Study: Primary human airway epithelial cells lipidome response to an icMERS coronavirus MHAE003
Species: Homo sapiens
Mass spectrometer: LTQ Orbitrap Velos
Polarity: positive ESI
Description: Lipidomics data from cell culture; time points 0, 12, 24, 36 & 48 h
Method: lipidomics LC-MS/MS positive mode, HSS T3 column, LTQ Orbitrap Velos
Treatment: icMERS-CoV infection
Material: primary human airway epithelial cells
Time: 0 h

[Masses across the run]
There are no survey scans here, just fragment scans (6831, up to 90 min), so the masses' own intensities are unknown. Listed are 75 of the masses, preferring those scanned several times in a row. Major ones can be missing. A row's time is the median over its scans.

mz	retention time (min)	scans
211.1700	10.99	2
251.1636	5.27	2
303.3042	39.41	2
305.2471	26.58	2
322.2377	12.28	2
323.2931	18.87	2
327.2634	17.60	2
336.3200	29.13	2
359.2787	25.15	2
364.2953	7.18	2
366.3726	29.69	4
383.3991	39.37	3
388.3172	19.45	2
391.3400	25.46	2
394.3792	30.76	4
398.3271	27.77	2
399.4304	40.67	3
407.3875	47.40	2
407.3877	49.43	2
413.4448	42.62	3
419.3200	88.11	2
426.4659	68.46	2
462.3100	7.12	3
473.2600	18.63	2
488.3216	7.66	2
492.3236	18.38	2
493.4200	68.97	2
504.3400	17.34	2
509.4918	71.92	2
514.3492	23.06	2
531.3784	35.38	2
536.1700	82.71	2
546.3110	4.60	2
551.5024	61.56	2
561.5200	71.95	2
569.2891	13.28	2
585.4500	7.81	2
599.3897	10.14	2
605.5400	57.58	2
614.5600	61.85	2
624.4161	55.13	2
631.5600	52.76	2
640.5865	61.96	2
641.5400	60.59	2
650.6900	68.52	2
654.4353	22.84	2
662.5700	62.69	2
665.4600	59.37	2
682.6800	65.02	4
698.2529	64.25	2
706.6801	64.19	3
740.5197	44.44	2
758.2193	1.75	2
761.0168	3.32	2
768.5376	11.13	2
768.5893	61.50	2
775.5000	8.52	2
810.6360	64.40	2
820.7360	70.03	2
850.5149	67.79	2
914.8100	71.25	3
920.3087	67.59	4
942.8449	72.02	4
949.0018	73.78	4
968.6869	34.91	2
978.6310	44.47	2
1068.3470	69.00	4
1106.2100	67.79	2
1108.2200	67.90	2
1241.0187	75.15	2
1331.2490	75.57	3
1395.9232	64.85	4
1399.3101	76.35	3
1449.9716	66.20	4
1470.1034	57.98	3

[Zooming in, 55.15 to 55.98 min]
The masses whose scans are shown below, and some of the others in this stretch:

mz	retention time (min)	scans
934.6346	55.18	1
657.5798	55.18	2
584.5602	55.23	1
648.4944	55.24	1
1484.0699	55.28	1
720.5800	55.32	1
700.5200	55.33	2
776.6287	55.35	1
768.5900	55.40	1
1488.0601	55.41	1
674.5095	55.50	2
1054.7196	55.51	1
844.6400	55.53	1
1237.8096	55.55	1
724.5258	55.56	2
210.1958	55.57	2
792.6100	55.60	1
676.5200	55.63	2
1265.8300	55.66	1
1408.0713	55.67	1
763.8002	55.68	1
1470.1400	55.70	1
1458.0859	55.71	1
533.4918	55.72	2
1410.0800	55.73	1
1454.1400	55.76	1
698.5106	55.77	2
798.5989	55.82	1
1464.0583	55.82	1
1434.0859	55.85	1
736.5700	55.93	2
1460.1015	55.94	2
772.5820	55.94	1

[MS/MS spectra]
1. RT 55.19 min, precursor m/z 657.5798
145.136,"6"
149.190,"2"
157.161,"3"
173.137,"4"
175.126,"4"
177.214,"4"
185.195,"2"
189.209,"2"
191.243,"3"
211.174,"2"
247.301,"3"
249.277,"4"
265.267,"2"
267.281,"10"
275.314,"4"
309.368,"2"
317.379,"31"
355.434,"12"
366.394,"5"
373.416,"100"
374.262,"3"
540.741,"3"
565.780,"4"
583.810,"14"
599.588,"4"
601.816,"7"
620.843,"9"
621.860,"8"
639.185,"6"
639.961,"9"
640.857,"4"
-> Composition C43H77O4+; not identified further. This scan alone may not settle the call.

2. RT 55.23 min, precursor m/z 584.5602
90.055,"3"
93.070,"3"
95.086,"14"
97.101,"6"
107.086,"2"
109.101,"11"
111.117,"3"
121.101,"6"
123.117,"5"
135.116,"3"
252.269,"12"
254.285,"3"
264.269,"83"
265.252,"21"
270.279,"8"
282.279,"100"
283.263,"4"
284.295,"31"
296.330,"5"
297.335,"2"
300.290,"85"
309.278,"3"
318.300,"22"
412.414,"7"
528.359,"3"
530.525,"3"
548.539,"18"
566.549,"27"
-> Likely the lipid Cer 36:0;O3 (C36H73NO4, [M+H]+).
Peaks: 95.086: C7H11+; 97.101: C7H13+; 109.101: C8H13+; 121.101: C9H13+; 123.117: C9H15+; 252.269: C17H34N+; 264.269: C18H34N+; 265.252: C18H33O+; 270.279: C17H36NO+; 282.279: C18H36NO+; 284.295: C18H38NO+; 296.330: C20H42N+; 300.290: C18H38NO2+; 318.300: C18H40NO3+; 412.414: C26H54NO2+; 548.539: C36H70NO2+; 566.549: C36H72NO3+

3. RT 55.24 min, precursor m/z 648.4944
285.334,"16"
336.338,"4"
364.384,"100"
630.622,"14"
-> Composition C35H71NO7P+; not identified further. This scan alone may not settle the call.

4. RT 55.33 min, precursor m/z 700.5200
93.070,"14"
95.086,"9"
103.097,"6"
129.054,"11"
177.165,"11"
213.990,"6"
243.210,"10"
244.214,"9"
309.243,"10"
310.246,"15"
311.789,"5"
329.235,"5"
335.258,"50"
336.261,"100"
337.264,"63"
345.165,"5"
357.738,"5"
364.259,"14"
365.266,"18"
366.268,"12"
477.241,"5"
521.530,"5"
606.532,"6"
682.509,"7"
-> Fragments with one fitting formula: 95.086 C7H11+, 93.070 C7H9+.

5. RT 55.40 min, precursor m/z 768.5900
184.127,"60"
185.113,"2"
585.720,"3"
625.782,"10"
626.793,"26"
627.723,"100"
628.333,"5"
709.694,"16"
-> Tentative composition C44H83NO7P+. This scan alone may not settle the call. Much of the strong signal is not assigned to this ion.

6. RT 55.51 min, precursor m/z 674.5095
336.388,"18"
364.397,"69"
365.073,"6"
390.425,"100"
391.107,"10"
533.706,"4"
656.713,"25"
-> Tentative composition C37H73NO7P+.

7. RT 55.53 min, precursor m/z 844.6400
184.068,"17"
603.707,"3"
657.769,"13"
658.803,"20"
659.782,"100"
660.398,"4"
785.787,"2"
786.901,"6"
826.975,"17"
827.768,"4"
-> Tentative composition C47H91NO9P+. Much of the strong signal is not assigned to this ion.

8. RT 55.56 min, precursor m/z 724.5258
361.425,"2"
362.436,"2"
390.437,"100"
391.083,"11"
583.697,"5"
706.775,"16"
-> Tentative composition C41H75NO7P+. Much of the strong signal is not assigned to this ion.

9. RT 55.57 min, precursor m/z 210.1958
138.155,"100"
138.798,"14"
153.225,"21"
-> Composition C12H24N3+; not identified further. This scan alone may not settle the call. Much of the strong signal is not assigned to this ion.

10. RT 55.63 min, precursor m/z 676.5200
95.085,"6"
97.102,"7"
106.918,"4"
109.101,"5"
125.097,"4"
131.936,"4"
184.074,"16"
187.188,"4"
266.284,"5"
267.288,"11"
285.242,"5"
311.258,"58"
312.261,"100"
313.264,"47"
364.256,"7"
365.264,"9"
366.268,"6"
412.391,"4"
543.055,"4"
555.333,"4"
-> Fragments with one fitting formula: 97.102 C7H13+, 95.085 C7H11+.

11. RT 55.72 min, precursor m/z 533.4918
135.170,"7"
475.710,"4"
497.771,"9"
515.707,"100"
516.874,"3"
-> Composition C35H65O3+; not identified further. This scan alone may not settle the call. Much of the strong signal is not assigned to this ion.

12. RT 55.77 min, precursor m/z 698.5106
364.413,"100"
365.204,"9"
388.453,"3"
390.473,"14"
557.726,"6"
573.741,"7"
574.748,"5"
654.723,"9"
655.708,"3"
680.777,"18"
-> Tentative composition C39H73NO7P+. Much of the strong signal is not assigned to this ion.

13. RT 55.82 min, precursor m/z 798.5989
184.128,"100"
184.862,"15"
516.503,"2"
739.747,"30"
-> Tentative composition C45H85NO8P+. Much of the strong signal is not assigned to this ion.

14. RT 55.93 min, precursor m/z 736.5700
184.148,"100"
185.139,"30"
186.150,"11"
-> Tentative composition C43H78NO8+. Much of the strong signal is not assigned to this ion.

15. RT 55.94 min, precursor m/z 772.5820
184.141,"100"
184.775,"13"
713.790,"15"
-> Tentative composition C43H83NO8P+. Much of the strong signal is not assigned to this ion.

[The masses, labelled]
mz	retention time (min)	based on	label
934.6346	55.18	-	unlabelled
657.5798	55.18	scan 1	probably C43H77O4+
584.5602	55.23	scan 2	likely Cer 36:0;O3, C36H73NO4 [M+H]+
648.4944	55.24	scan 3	probably C35H71NO7P+
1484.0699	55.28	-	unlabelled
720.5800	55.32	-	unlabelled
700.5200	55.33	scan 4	unlabelled
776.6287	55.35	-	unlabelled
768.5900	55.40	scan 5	tentatively C44H83NO7P+ (the spectrum may be mixed)
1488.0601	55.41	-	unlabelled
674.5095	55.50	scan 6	tentatively C37H73NO7P+
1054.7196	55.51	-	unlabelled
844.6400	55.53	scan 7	tentatively C47H91NO9P+ (the spectrum may be mixed)
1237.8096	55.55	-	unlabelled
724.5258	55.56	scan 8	tentatively C41H75NO7P+ (the spectrum may be mixed)
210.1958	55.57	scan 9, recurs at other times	probably C12H24N3+ (the spectrum may be mixed) (perhaps background, or a peak's tail)
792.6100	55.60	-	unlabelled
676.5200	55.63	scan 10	unlabelled
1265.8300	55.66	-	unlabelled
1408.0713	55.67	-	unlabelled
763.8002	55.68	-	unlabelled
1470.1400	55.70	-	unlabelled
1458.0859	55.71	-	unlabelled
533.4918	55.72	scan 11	probably C35H65O3+ (the spectrum may be mixed)
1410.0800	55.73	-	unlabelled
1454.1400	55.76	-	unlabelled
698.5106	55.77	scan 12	tentatively C39H73NO7P+ (the spectrum may be mixed)
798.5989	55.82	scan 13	tentatively C45H85NO8P+ (the spectrum may be mixed)
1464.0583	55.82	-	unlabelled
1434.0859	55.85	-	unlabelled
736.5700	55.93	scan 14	tentatively C43H78NO8+ (the spectrum may be mixed)
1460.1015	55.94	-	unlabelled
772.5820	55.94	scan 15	tentatively C43H83NO8P+ (the spectrum may be mixed)